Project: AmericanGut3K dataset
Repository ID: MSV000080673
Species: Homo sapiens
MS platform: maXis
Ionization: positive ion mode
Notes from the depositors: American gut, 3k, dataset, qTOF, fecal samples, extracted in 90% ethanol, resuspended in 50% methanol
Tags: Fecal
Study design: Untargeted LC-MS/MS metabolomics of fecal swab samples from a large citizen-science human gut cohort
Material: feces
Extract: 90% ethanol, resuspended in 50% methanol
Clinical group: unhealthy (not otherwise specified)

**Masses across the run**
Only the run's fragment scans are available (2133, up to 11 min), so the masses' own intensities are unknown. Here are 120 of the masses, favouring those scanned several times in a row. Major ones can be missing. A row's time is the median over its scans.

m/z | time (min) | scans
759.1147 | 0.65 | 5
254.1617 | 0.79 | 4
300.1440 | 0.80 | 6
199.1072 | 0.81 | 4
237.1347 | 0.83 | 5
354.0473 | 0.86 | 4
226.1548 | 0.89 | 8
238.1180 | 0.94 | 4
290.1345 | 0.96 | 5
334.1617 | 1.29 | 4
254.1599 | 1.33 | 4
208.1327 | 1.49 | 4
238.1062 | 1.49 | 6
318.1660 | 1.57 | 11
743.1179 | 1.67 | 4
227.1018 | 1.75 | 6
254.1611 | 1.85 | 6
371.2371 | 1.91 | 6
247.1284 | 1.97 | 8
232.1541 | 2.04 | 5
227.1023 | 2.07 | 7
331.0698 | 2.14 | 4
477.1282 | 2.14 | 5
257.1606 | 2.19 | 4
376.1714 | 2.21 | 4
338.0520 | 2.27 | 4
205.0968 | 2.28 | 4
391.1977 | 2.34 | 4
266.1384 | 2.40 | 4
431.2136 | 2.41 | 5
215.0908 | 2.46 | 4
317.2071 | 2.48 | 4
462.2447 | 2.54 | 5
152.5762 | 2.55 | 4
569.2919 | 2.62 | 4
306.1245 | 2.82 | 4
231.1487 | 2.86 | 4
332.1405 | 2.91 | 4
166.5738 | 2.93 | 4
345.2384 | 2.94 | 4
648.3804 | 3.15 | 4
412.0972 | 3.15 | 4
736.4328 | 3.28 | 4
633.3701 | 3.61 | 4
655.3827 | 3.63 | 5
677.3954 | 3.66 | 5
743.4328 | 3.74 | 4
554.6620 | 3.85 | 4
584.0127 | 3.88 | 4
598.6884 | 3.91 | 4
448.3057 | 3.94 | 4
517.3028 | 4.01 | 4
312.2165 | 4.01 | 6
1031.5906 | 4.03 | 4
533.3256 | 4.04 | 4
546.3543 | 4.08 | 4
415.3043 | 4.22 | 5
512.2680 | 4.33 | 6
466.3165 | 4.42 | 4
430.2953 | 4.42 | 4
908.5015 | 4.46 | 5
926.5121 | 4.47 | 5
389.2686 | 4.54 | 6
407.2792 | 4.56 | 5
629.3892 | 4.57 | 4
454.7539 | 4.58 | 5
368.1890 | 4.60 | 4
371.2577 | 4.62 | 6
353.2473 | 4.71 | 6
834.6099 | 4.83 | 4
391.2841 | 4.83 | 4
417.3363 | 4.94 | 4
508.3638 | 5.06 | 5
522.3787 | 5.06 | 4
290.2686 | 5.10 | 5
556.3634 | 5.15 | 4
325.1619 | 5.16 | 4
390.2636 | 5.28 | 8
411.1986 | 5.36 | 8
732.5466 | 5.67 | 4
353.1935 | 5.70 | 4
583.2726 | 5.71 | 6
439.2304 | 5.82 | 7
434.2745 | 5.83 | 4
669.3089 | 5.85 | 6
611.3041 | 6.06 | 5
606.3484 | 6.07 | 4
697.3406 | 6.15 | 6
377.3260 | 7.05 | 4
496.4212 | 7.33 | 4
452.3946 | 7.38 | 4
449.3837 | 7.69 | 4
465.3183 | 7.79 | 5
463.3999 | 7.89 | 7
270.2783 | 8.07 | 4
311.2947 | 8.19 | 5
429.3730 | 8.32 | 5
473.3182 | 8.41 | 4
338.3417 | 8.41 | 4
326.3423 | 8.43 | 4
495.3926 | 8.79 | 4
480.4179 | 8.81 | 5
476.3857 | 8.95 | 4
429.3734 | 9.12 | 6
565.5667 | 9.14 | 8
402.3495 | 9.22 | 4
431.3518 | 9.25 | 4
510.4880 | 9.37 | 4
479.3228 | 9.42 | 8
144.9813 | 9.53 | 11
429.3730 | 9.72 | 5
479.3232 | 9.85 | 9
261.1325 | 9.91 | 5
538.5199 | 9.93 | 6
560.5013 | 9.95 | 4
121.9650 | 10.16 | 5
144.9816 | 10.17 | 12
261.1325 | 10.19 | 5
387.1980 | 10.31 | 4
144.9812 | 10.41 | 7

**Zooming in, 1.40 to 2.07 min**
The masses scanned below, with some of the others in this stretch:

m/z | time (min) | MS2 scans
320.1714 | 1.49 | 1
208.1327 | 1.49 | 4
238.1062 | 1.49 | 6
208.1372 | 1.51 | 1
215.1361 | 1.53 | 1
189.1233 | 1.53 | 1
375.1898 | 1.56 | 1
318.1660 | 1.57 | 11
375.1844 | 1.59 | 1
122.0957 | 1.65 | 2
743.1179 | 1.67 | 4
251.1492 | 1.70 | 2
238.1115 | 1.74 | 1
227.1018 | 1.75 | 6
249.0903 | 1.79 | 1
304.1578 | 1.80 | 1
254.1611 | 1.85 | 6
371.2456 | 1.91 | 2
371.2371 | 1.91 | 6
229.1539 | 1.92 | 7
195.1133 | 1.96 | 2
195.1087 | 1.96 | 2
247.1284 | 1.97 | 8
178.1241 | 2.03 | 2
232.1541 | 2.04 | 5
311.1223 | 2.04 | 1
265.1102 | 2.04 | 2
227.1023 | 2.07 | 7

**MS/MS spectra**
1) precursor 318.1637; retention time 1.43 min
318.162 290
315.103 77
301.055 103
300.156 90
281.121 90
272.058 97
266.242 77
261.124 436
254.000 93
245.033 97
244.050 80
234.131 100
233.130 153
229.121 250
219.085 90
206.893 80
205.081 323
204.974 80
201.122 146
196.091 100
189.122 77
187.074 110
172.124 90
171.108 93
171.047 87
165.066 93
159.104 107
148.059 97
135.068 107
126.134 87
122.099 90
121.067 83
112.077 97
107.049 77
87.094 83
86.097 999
Ion formula probably C13H24N3O6+. The call may need more than this one scan. Confidence 0.53.
Peak assignments: 318.162 C13H24N3O6+ precursor | 300.156 C13H22N3O5+ (H2O lost) | 229.121 C13H15N3O+• | 205.081 C7H13N2O5+ | 187.074 C10H9N3O+• | 159.104 C11H13N+• | 148.059 C5H10NO4+ | 135.068 C8H9NO+• | 107.049 C7H7O+ | 86.097 C5H12N+

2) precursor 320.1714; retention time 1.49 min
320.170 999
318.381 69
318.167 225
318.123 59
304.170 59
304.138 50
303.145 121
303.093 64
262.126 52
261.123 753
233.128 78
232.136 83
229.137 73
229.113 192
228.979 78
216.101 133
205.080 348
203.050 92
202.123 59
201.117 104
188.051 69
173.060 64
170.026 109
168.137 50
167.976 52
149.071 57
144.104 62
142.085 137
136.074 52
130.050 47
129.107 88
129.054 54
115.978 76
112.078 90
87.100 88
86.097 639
Ion formula probably C15H22N5O3+. Confidence 0.59.
Candidates for C15H21N5O3 [M+H]+, with the chance of each: N=C(N)NCCCC1NC(=O)C(Cc2ccc(O)cc2)NC1=O (0.14) | something else (0.86)
Peak assignments: 320.170 C15H22N5O3+ precursor | 304.138 C14H18N5O3+ (CH4 lost) | 303.145 C15H19N4O3+ (NH3 lost) | 261.123 C14H17N2O3+ (CH5N3 lost) | 233.128 C13H17N2O2+ (C2H5N3O lost) | 216.101 C13H14NO2+ | 202.123 C13H16NO+ | 173.060 C11H9O2+ | 168.137 C10H18NO+ | 149.071 C8H9N2O+ | 130.050 C5H8NO3+ | 129.054 C6H9O3+ | 86.097 C5H12N+

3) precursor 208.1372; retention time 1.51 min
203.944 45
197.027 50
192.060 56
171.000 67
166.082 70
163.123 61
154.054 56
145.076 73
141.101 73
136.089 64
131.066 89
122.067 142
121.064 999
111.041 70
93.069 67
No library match. No confident formula.

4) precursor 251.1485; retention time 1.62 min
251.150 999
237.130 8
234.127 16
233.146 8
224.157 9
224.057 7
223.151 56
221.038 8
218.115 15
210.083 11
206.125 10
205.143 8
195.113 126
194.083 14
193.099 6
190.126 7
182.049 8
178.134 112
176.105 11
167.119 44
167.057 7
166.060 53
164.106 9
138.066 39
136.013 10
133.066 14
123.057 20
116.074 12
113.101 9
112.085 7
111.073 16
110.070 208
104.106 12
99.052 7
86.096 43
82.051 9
C12H19N4O2+; most likely C12H18N4O2 as [M+H]+. No structure assigned. Confidence 0.81.
Candidates for C12H18N4O2 [M+H]+, with the chance of each: Cyclo(histidyl-leucyl), CC(C)CC1NC(=O)C(Cc2cnc[nH]2)NC1=O (0.26) | something else (0.74)
Peak assignments: 251.150 C12H19N4O2+ precursor | 195.113 C10H15N2O2+ (C2H4N2 lost) | 178.134 C10H16N3+ (C2H3NO2 lost) | 166.060 C7H8N3O2+ (C5H11N lost) | 164.106 C10H14NO+ (C2H5N3O lost) | 138.066 C6H8N3O+ | 110.070 C5H8N3+ | 104.106 C5H14NO+ | 86.096 C5H12N+

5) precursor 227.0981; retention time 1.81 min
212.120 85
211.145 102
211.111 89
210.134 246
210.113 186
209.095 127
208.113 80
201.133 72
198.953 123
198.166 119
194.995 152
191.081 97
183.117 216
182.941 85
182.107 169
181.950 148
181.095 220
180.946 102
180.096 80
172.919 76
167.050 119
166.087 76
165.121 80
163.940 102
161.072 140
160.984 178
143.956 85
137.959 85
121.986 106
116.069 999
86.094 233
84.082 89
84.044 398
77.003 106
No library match. No confident formula. Fragments with one fitting formula: 116.069 C5H10NO2+, 84.044 C4H6NO+. Commonly read as 84.044 (glutamate or glutamine fragment), though other structures fit.

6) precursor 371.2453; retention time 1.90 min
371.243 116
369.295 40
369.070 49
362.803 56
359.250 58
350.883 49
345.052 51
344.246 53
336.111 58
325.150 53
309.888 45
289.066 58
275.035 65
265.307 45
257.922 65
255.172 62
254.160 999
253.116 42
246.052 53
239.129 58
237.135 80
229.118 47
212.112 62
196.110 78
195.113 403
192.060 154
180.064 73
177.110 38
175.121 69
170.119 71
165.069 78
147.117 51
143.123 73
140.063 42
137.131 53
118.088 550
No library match. No confident formula. Fragments with one fitting formula: 147.117 C11H15+, 137.131 C10H17+.

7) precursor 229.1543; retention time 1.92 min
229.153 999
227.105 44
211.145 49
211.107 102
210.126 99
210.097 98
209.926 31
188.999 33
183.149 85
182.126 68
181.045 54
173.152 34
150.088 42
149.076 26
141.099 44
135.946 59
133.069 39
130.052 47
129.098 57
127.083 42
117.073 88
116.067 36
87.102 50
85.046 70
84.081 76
Ion formula C11H21N2O3+; adduct and structure open. This scan alone may not settle the call.

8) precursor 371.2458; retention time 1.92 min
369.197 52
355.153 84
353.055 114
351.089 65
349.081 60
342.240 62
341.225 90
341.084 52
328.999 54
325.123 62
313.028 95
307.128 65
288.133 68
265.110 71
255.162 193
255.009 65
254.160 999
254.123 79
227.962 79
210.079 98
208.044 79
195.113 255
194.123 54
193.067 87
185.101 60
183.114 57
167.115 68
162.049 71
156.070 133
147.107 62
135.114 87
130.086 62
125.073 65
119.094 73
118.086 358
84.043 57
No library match. No confident formula. Fragments with one fitting formula: 130.086 C6H12NO2+, 118.086 C5H12NO2+.

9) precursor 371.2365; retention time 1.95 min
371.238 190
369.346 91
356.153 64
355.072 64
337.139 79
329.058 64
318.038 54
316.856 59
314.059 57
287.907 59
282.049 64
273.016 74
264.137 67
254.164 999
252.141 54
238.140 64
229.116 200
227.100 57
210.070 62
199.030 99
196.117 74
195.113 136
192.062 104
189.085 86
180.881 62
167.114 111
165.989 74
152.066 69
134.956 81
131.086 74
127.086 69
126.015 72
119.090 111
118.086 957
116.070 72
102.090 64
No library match. No confident formula. Fragments with one fitting formula: 131.086 C10H11+, 127.086 C6H11N2O+, 118.086 C5H12NO2+, 116.070 C5H10NO2+.

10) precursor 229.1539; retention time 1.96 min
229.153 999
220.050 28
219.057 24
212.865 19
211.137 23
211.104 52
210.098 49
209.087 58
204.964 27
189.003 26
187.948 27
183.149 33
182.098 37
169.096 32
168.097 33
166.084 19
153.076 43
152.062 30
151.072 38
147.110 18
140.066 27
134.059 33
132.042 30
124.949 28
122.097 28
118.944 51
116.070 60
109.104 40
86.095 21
Ion formula probably C11H21N2O3+. This scan alone may not settle the call.

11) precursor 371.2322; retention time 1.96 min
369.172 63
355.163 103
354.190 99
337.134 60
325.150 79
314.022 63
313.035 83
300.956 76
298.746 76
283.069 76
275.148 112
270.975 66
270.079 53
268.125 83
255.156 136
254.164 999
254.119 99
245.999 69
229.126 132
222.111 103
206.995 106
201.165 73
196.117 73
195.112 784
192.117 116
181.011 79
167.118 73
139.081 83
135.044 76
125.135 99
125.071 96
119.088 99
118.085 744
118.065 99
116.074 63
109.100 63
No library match. No confident formula. Fragments with one fitting formula: 167.118 C9H15N2O+, 118.085 C5H12NO2+, 118.065 C8H8N+, 109.100 C8H13+.

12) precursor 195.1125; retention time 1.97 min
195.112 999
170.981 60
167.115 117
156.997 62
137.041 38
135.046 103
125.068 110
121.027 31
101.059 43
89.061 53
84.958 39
Ion formula probably C10H15N2O2+. Another ion of the same compound would help confirm this.

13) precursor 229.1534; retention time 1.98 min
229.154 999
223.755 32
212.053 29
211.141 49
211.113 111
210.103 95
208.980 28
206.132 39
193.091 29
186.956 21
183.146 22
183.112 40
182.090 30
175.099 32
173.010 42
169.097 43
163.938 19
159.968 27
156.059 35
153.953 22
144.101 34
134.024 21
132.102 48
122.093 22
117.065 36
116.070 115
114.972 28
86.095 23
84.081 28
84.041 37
Ion formula probably C11H21N2O3+. This scan alone may not settle the call.

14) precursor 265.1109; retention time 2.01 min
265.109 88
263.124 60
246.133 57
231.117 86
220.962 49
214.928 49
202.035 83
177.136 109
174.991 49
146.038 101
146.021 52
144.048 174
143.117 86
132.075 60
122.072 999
Ion formula probably C12H17N4OS+. Confidence 0.60.
Peak assignments: 265.109 C12H17N4OS+ precursor | 146.038 C4H8N3OS+ | 144.048 C6H10NOS+ | 122.072 C6H8N3+

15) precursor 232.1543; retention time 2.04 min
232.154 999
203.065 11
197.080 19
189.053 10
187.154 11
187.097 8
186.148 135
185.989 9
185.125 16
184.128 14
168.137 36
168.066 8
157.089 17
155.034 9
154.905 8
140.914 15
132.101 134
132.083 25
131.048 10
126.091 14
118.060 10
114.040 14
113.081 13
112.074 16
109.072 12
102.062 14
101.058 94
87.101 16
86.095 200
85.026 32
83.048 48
Ion formula C11H22NO4+; adduct and structure open.

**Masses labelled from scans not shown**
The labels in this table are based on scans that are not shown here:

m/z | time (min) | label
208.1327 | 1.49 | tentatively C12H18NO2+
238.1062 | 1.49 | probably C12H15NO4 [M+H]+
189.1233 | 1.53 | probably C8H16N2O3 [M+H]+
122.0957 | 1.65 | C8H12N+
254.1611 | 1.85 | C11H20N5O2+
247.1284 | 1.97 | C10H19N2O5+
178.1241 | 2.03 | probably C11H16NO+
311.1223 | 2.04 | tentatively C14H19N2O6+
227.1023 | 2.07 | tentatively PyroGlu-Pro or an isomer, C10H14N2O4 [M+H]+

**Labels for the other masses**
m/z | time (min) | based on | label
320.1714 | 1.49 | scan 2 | tentatively C15H22N5O3+
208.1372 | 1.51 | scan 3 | unknown
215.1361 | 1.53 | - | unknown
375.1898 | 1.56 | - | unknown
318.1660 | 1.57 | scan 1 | tentatively C13H24N3O6+
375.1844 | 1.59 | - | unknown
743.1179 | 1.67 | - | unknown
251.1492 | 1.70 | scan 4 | probably C12H18N4O2 [M+H]+
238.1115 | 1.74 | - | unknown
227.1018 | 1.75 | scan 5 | unknown
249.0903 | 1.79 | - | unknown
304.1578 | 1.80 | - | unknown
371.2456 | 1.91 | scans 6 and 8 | unknown
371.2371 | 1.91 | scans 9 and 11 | unknown
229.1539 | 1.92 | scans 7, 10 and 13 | probably C11H21N2O3+
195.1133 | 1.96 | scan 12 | tentatively C10H15N2O2+
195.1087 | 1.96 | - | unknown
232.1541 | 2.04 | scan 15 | probably C11H22NO4+
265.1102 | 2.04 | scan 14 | tentatively C12H17N4OS+